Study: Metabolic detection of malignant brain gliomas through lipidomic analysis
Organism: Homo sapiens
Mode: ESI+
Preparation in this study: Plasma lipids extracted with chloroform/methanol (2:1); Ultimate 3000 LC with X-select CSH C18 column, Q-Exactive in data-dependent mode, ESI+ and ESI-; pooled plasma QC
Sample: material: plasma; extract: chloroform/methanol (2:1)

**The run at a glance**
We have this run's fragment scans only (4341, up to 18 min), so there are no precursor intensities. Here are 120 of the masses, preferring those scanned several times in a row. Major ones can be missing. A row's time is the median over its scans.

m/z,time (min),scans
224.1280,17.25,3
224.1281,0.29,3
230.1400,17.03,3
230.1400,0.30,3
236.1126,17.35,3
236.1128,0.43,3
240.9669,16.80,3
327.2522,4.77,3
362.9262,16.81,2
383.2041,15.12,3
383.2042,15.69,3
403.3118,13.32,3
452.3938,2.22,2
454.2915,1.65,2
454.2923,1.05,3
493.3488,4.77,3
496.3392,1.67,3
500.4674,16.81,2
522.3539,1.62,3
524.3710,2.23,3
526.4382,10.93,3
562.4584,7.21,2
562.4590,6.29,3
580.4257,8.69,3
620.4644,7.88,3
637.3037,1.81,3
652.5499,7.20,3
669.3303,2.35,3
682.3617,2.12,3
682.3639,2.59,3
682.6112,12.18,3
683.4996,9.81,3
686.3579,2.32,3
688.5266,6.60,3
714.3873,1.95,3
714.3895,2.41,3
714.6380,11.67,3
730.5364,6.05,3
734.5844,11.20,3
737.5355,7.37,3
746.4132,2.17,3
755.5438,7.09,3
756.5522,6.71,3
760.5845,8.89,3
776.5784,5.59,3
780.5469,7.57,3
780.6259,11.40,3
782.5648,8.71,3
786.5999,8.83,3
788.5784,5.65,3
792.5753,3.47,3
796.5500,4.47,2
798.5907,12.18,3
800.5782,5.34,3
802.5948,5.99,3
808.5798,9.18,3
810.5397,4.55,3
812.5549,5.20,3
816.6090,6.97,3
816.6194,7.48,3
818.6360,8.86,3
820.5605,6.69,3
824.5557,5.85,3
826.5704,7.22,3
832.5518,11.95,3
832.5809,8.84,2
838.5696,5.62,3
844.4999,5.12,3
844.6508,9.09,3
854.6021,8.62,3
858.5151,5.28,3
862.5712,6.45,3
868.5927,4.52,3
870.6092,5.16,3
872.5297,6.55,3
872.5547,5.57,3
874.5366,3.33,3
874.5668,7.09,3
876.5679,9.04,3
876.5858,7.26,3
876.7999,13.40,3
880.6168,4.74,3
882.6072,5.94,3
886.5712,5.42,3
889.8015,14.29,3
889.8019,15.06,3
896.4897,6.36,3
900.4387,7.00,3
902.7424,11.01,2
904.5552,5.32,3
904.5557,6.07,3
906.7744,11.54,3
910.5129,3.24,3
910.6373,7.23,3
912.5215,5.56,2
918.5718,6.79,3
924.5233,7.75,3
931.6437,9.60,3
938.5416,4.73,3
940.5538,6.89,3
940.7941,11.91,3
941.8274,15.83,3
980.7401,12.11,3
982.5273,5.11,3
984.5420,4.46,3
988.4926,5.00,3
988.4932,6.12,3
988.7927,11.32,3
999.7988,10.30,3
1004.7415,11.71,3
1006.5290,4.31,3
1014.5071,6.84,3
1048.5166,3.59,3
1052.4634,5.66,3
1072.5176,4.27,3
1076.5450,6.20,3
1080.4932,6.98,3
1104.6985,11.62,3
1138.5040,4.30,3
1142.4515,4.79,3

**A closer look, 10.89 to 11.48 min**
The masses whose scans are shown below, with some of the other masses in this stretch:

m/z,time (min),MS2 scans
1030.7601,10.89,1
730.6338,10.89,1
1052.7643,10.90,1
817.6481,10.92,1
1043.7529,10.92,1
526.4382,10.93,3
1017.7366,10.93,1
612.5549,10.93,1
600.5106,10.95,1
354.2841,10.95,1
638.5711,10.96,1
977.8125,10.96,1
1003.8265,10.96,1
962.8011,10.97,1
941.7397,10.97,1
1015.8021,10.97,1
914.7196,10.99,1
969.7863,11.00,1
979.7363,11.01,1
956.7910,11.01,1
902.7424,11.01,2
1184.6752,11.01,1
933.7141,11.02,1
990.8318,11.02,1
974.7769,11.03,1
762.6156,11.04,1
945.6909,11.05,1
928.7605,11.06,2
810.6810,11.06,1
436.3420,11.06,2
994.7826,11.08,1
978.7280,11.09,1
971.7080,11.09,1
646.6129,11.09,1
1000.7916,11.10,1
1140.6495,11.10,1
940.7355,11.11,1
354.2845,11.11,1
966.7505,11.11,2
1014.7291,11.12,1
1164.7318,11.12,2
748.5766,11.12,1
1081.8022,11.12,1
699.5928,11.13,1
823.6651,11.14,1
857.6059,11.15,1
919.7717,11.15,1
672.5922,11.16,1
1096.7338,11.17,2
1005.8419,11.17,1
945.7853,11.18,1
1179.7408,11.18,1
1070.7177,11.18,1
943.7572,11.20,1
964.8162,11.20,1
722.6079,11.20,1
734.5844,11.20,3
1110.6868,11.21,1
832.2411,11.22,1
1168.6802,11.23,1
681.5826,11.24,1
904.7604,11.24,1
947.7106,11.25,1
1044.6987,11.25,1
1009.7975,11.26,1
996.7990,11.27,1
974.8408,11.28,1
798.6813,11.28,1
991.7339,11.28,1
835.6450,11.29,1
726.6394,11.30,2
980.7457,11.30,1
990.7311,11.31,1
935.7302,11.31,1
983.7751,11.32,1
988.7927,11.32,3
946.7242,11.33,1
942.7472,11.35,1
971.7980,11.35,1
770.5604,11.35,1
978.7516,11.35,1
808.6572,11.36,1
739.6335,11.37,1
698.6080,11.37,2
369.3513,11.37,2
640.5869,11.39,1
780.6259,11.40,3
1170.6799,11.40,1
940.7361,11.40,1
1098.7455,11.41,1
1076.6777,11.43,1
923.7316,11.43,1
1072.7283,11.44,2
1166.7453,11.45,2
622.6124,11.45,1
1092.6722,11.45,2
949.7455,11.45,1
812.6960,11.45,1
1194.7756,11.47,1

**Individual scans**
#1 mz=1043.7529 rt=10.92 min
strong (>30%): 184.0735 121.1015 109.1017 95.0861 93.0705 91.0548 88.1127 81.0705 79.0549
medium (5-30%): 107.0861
By mass alone: 121.1015 C9H13+, 109.1017 C8H13+, 107.0861 C8H11+, 95.0861 C7H11+, 93.0705 C7H9+, 91.0548 C7H7+, 88.1127 C5H14N+, 81.0705 C6H9+, 79.0549 C6H7+.

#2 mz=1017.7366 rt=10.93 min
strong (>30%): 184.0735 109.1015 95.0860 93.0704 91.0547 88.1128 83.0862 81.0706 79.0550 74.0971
By mass alone: 109.1015 C8H13+, 95.0860 C7H11+, 93.0704 C7H9+, 91.0547 C7H7+, 88.1128 C5H14N+, 83.0862 C6H11+, 81.0706 C6H9+, 79.0550 C6H7+, 74.0971 C4H12N+.

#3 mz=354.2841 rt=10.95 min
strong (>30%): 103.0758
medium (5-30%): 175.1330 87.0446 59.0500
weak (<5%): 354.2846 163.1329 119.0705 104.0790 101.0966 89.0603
Ion C17H40NO6+, likely [M+NH4]+ of C17H36O6; structure open. (p = 0.95). Likely class: Organooxygen compounds.
Ranked candidates for C17H36O6 [M+NH4]+: CCCCOCCOCCOCOCCOCCOCCCC: 0.42; none of these: 0.58
Peak assignments: 59.0500 = C3H7O+; 87.0446 = C4H7O2+; 103.0758 = C5H11O2+; 175.1330 = C9H19O3+; 354.2846 = precursor

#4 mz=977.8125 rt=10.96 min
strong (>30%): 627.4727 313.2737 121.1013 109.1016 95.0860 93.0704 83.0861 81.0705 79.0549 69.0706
By mass alone: 121.1013 C9H13+, 109.1016 C8H13+, 95.0860 C7H11+, 93.0704 C7H9+, 83.0861 C6H11+, 81.0705 C6H9+, 79.0549 C6H7+, 69.0706 C5H9+.

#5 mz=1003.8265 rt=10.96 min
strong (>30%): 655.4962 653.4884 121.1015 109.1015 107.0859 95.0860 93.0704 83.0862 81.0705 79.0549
By mass alone: 121.1015 C9H13+, 109.1015 C8H13+, 107.0859 C8H11+, 95.0860 C7H11+, 93.0704 C7H9+, 83.0862 C6H11+, 81.0705 C6H9+, 79.0549 C6H7+.

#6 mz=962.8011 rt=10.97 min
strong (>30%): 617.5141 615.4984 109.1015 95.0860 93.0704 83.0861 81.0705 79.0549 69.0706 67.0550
By mass alone: 109.1015 C8H13+, 95.0860 C7H11+, 93.0704 C7H9+, 83.0861 C6H11+, 81.0705 C6H9+, 79.0549 C6H7+, 69.0706 C5H9+, 67.0550 C5H7+.

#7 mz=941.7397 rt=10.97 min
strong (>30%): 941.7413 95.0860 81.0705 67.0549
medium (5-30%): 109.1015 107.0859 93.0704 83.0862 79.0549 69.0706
By mass alone: 109.1015 C8H13+, 107.0859 C8H11+, 95.0860 C7H11+, 93.0704 C7H9+, 83.0862 C6H11+, 81.0705 C6H9+, 79.0549 C6H7+, 69.0706 C5H9+, 67.0549 C5H7+.

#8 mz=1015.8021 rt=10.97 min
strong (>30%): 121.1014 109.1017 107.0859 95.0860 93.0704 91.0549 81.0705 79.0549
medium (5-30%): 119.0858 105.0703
By mass alone: 121.1014 C9H13+, 119.0858 C9H11+, 109.1017 C8H13+, 107.0859 C8H11+, 105.0703 C8H9+, 95.0860 C7H11+, 93.0704 C7H9+, 91.0549 C7H7+, 81.0705 C6H9+, 79.0549 C6H7+.

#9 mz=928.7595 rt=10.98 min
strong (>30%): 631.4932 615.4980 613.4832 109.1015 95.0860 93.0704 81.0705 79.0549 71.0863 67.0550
Best ion formula, uncertain: C57H102NO8+.
Peak assignments: 67.0550 = C5H7+; 71.0863 = C5H11+; 79.0549 = C6H7+; 81.0705 = C6H9+; 93.0704 = C7H9+; 95.0860 = C7H11+; 109.1015 = C8H13+; 613.4832 = C39H65O5+; 615.4980 = C39H67O5+; 631.4932 = C39H67O6+

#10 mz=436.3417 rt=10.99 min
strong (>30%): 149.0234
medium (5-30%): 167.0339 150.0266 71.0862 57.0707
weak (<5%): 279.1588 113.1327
Ion C26H46NO4+, likely [M+NH4]+ of C26H42O4; structure open. (p = 0.93). Likely class: Benzene and substituted derivatives.
Ranked candidates for C26H42O4 [M+NH4]+: Dinonyl phthalate, CCCCCCCCCOC(=O)c1ccccc1C(=O)OCCCCCCCCC: 0.11; Octyl decyl phthalate, CCCCCCCCCCOC(=O)c1ccccc1C(=O)OCCCCCCCC: 0.05; 1-O-heptyl 2-O-undecyl benzene-1,2-dicarboxylate, CCCCCCCCCCCOC(=O)c1ccccc1C(=O)OCCCCCCC: 0.04; bis(2-ethylheptyl) benzene-1,2-dicarboxylate, CCCCCC(CC)COC(=O)c1ccccc1C(=O)OCC(CC)CCCCC: 0.03; none of these: 0.77
Peak assignments: 57.0707 = C4H9+; 71.0862 = C5H11+; 149.0234 = C8H5O3+; 167.0339 = C8H7O4+; 279.1588 = C16H23O4+ (C10H23N lost)

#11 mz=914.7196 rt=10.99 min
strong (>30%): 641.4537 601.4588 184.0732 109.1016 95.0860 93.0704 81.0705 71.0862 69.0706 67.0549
By mass alone: 109.1016 C8H13+, 95.0860 C7H11+, 93.0704 C7H9+, 81.0705 C6H9+, 71.0862 C5H11+, 69.0706 C5H9+, 67.0549 C5H7+.

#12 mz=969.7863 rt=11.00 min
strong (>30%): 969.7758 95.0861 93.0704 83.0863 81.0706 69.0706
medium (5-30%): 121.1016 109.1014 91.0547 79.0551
Best ion formula, uncertain: C59H105N2O8+. This ion alone may not settle the call. (p = 0.83).
Peak assignments: 69.0706 = C5H9+; 79.0551 = C6H7+; 81.0706 = C6H9+; 83.0863 = C6H11+; 91.0547 = C7H7+; 93.0704 = C7H9+; 95.0861 = C7H11+; 109.1014 = C8H13+; 121.1016 = C9H13+

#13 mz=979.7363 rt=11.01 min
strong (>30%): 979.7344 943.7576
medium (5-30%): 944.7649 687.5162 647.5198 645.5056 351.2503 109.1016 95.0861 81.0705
By mass alone: 109.1016 C8H13+, 95.0861 C7H11+, 81.0705 C6H9+.

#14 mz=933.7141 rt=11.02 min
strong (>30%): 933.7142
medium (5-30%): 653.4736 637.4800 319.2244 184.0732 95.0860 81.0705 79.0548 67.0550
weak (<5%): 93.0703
By mass alone: 95.0860 C7H11+, 93.0703 C7H9+, 81.0705 C6H9+, 79.0548 C6H7+, 67.0550 C5H7+.

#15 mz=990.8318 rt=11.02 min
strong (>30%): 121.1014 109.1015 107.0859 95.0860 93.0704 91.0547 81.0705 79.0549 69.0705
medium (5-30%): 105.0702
By mass alone: 121.1014 C9H13+, 109.1015 C8H13+, 107.0859 C8H11+, 105.0702 C8H9+, 95.0860 C7H11+, 93.0704 C7H9+, 91.0547 C7H7+, 81.0705 C6H9+, 79.0549 C6H7+, 69.0705 C5H9+.

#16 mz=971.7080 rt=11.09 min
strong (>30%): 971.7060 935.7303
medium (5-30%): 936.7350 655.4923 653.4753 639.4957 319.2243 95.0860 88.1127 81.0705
By mass alone: 95.0860 C7H11+, 88.1127 C5H14N+, 81.0705 C6H9+.

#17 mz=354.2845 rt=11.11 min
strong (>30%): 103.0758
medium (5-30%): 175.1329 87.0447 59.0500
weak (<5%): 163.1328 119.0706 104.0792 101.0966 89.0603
Ion C17H40NO6+, likely [M+NH4]+ of C17H36O6; structure open. (p = 0.95).
Ranked candidates for C17H36O6 [M+NH4]+: CCCCOCCOCCOCOCCOCCOCCCC: 0.42; none of these: 0.58
Peak assignments: 59.0500 = C3H7O+; 87.0447 = C4H7O2+; 103.0758 = C5H11O2+; 175.1329 = C9H19O3+

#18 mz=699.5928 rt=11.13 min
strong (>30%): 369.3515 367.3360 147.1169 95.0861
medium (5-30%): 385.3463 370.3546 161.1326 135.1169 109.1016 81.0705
A weak lead: CE 18:1;O3, C45H78O5, [M+H]+. (p = 0.51).
Peak assignments: 81.0705 = C6H9+; 95.0861 = C7H11+; 109.1016 = C8H13+; 135.1169 = C10H15+; 147.1169 = C11H15+; 161.1326 = C12H17+; 367.3360 = C27H43+; 369.3515 = C27H45+; 385.3463 = C27H45O+

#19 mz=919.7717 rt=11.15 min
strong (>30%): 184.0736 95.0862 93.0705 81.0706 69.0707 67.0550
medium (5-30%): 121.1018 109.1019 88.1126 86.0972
By mass alone: 121.1018 C9H13+, 109.1019 C8H13+, 95.0862 C7H11+, 93.0705 C7H9+, 88.1126 C5H14N+, 86.0972 C5H12N+, 81.0706 C6H9+, 69.0707 C5H9+, 67.0550 C5H7+.

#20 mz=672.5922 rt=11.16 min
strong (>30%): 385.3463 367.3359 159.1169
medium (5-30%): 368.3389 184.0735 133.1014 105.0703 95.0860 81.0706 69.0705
Ion C43H78NO4+, likely [M+NH4]+ of C43H74O4; structure open. (p = 0.80). Likely class: Steroids and steroid derivatives.
Peak assignments: 69.0705 = C5H9+; 81.0706 = C6H9+; 95.0860 = C7H11+; 105.0703 = C8H9+; 133.1014 = C10H13+; 159.1169 = C12H15+; 367.3359 = C27H43+; 385.3463 = C27H45O+

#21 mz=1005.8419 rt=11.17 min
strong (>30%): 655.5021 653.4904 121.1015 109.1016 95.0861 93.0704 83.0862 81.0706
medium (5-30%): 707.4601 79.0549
By mass alone: 121.1015 C9H13+, 109.1016 C8H13+, 95.0861 C7H11+, 93.0704 C7H9+, 83.0862 C6H11+, 81.0706 C6H9+, 79.0549 C6H7+.

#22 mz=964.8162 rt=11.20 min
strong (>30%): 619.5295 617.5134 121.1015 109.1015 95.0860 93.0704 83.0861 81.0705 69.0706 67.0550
Best ion formula, uncertain: C58H110NO9+. (p = 0.54).
Peak assignments: 67.0550 = C5H7+; 69.0706 = C5H9+; 81.0705 = C6H9+; 83.0861 = C6H11+; 93.0704 = C7H9+; 95.0860 = C7H11+; 109.1015 = C8H13+; 121.1015 = C9H13+; 617.5134 = C39H69O5+; 619.5295 = C39H71O5+

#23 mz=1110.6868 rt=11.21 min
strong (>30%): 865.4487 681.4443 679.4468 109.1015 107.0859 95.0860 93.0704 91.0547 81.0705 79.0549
By mass alone: 109.1015 C8H13+, 107.0859 C8H11+, 95.0860 C7H11+, 93.0704 C7H9+, 91.0547 C7H7+, 81.0705 C6H9+, 79.0549 C6H7+.

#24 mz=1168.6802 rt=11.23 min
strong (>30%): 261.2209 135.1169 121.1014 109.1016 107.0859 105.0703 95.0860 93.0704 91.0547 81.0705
By mass alone: 135.1169 C10H15+, 121.1014 C9H13+, 109.1016 C8H13+, 107.0859 C8H11+, 105.0703 C8H9+, 95.0860 C7H11+, 93.0704 C7H9+, 91.0547 C7H7+, 81.0705 C6H9+.

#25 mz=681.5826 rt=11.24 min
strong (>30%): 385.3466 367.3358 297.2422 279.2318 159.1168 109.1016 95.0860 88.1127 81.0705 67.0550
Best ion formula, uncertain: C45H77O4+. (p = 0.52).
Peak assignments: 67.0550 = C5H7+; 81.0705 = C6H9+; 95.0860 = C7H11+; 109.1016 = C8H13+; 159.1168 = C12H15+; 279.2318 = C18H31O2+; 297.2422 = C18H33O3+; 367.3358 = C27H43+; 385.3466 = C27H45O+

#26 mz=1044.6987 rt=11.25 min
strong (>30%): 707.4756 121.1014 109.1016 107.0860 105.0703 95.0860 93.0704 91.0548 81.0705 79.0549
By mass alone: 121.1014 C9H13+, 109.1016 C8H13+, 107.0860 C8H11+, 105.0703 C8H9+, 95.0860 C7H11+, 93.0704 C7H9+, 91.0548 C7H7+, 81.0705 C6H9+, 79.0549 C6H7+.

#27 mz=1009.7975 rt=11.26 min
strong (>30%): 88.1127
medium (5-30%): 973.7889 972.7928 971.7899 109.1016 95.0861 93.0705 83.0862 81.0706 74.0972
By mass alone: 109.1016 C8H13+, 95.0861 C7H11+, 93.0705 C7H9+, 88.1127 C5H14N+, 83.0862 C6H11+, 81.0706 C6H9+, 74.0972 C4H12N+.

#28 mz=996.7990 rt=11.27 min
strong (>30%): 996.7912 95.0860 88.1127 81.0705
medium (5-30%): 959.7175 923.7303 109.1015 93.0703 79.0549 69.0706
By mass alone: 109.1015 C8H13+, 95.0860 C7H11+, 93.0703 C7H9+, 88.1127 C5H14N+, 81.0705 C6H9+, 79.0549 C6H7+, 69.0706 C5H9+.

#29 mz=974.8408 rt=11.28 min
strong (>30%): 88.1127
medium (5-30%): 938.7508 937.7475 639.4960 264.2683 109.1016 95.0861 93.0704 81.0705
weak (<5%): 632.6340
By mass alone: 109.1016 C8H13+, 95.0861 C7H11+, 93.0704 C7H9+, 88.1127 C5H14N+, 81.0705 C6H9+.

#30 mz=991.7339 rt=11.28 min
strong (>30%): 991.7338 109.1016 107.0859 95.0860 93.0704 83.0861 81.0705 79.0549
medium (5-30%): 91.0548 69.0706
By mass alone: 109.1016 C8H13+, 107.0859 C8H11+, 95.0860 C7H11+, 93.0704 C7H9+, 91.0548 C7H7+, 83.0861 C6H11+, 81.0705 C6H9+, 79.0549 C6H7+, 69.0706 C5H9+.

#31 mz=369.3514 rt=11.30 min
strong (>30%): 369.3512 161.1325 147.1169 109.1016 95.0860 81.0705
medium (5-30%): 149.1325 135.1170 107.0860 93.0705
Composition C27H45+; not identified further. (p = 1.00). Likely class: Steroids and steroid derivatives. May be an in-source fragment.
Peak assignments: 81.0705 = C6H9+; 93.0705 = C7H9+; 95.0860 = C7H11+; 107.0860 = C8H11+; 109.1016 = C8H13+; 135.1170 = C10H15+; 147.1169 = C11H15+; 149.1325 = C11H17+; 161.1325 = C12H17+; 369.3512 = precursor

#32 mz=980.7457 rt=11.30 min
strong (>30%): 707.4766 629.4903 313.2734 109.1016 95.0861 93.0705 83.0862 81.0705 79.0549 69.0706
Best ion formula, uncertain: C58H103NNaO9+. This ion alone may not settle the call. (p = 0.61).
Peak assignments: 69.0706 = C5H9+; 79.0549 = C6H7+; 81.0705 = C6H9+; 83.0862 = C6H11+; 93.0705 = C7H9+; 95.0861 = C7H11+; 109.1016 = C8H13+; 313.2734 = C19H37O3+; 629.4903 = C41H66NaO3+

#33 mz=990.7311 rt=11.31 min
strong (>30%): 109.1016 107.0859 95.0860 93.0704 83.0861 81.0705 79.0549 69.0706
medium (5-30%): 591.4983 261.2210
By mass alone: 109.1016 C8H13+, 107.0859 C8H11+, 95.0860 C7H11+, 93.0704 C7H9+, 83.0861 C6H11+, 81.0705 C6H9+, 79.0549 C6H7+, 69.0706 C5H9+.

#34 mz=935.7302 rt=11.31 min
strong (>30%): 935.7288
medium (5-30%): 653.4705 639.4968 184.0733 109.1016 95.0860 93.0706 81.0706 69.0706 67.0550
By mass alone: 109.1016 C8H13+, 95.0860 C7H11+, 93.0706 C7H9+, 81.0706 C6H9+, 69.0706 C5H9+, 67.0550 C5H7+.

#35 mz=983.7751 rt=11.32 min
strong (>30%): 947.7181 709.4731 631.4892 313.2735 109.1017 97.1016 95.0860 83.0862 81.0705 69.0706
By mass alone: 109.1017 C8H13+, 97.1016 C7H13+, 95.0860 C7H11+, 83.0862 C6H11+, 81.0705 C6H9+, 69.0706 C5H9+.

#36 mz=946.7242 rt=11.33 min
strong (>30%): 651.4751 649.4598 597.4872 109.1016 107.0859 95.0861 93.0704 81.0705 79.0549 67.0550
By mass alone: 109.1016 C8H13+, 107.0859 C8H11+, 95.0861 C7H11+, 93.0704 C7H9+, 81.0705 C6H9+, 79.0549 C6H7+, 67.0550 C5H7+.

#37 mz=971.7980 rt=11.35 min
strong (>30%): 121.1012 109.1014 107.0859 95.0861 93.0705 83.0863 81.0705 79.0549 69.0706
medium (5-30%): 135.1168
By mass alone: 135.1168 C10H15+, 121.1012 C9H13+, 109.1014 C8H13+, 107.0859 C8H11+, 95.0861 C7H11+, 93.0705 C7H9+, 83.0863 C6H11+, 81.0705 C6H9+, 79.0549 C6H7+, 69.0706 C5H9+.

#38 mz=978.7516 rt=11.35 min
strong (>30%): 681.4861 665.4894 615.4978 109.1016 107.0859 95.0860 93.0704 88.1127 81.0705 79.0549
By mass alone: 109.1016 C8H13+, 107.0859 C8H11+, 95.0860 C7H11+, 93.0704 C7H9+, 88.1127 C5H14N+, 81.0705 C6H9+, 79.0549 C6H7+.

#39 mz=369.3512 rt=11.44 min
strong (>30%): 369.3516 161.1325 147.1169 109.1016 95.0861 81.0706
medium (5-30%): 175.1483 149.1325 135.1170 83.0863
Composition C27H45+; not identified further. (p = 1.00). Likely class: Steroids and steroid derivatives. May be an in-source fragment.
Peak assignments: 81.0706 = C6H9+; 83.0863 = C6H11+; 95.0861 = C7H11+; 109.1016 = C8H13+; 135.1170 = C10H15+; 147.1169 = C11H15+; 149.1325 = C11H17+; 161.1325 = C12H17+; 175.1483 = C13H19+ (C14H26 lost); 369.3516 = precursor

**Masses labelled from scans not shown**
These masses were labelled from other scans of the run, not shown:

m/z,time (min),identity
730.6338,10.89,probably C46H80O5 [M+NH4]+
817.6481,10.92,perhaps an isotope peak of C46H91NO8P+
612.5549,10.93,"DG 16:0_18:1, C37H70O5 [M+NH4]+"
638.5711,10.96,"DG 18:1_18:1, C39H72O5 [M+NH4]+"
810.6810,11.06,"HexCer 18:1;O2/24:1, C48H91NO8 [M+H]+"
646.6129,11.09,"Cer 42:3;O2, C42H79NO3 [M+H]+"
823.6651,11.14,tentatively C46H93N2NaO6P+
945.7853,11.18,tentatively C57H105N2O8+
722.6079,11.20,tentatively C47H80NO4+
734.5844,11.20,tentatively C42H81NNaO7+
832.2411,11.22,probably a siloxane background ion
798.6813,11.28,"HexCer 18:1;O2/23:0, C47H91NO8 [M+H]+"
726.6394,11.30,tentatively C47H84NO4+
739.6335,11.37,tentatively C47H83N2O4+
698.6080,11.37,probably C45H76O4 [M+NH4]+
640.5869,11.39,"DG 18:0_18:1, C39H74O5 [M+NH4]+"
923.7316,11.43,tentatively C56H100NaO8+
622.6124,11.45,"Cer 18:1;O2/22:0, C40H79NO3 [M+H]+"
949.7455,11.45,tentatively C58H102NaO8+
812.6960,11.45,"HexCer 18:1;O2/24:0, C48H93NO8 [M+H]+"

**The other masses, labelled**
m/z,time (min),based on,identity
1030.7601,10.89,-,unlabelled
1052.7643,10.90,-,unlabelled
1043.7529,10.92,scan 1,unlabelled
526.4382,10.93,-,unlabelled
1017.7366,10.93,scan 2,unlabelled
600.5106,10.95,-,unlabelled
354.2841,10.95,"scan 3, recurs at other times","probably C17H36O6 [M+NH4]+ (perhaps background, or a peak's tail)"
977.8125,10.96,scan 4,unlabelled
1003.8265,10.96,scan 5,unlabelled
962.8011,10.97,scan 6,unlabelled
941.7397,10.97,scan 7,unlabelled
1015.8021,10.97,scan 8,unlabelled
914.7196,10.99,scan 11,unlabelled
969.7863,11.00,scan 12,tentatively C59H105N2O8+
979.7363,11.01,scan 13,unlabelled
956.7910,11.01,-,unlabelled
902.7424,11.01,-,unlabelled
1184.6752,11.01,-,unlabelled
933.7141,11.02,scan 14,unlabelled
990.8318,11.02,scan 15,unlabelled
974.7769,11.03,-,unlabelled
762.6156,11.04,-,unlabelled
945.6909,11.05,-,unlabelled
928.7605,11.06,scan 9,tentatively C57H102NO8+
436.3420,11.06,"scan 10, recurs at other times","probably C26H42O4 [M+NH4]+ (perhaps background, or a peak's tail)"
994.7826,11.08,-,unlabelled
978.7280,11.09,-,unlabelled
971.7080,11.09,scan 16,unlabelled
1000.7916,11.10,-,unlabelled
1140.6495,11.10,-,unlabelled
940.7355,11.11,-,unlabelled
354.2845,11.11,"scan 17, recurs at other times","probably C17H36O6 [M+NH4]+ (perhaps background, or a peak's tail)"
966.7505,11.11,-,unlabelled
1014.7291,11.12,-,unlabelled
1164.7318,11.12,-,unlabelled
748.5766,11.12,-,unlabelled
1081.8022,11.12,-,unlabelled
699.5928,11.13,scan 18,"tentatively CE 18:1;O3, C45H78O5 [M+H]+"
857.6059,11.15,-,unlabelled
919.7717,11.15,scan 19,unlabelled
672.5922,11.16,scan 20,probably C43H74O4 [M+NH4]+
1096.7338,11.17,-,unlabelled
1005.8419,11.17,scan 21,unlabelled
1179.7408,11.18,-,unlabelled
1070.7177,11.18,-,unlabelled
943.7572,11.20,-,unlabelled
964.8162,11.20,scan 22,tentatively C58H110NO9+
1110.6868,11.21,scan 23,unlabelled
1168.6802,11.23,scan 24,unlabelled
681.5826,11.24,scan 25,tentatively C45H77O4+
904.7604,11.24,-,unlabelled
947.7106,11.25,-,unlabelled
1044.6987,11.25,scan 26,unlabelled
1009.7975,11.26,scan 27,unlabelled
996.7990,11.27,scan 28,unlabelled
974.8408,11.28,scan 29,unlabelled
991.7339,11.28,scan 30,unlabelled
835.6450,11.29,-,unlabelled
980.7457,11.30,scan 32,tentatively C58H103NNaO9+
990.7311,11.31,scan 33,unlabelled
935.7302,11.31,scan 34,unlabelled
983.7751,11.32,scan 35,unlabelled
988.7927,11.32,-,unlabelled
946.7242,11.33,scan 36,unlabelled
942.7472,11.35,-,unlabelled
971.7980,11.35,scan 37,unlabelled
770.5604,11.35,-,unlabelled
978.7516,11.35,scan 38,unlabelled
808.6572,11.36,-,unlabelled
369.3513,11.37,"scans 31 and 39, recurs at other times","C27H45+ (perhaps background, or a peak's tail)"
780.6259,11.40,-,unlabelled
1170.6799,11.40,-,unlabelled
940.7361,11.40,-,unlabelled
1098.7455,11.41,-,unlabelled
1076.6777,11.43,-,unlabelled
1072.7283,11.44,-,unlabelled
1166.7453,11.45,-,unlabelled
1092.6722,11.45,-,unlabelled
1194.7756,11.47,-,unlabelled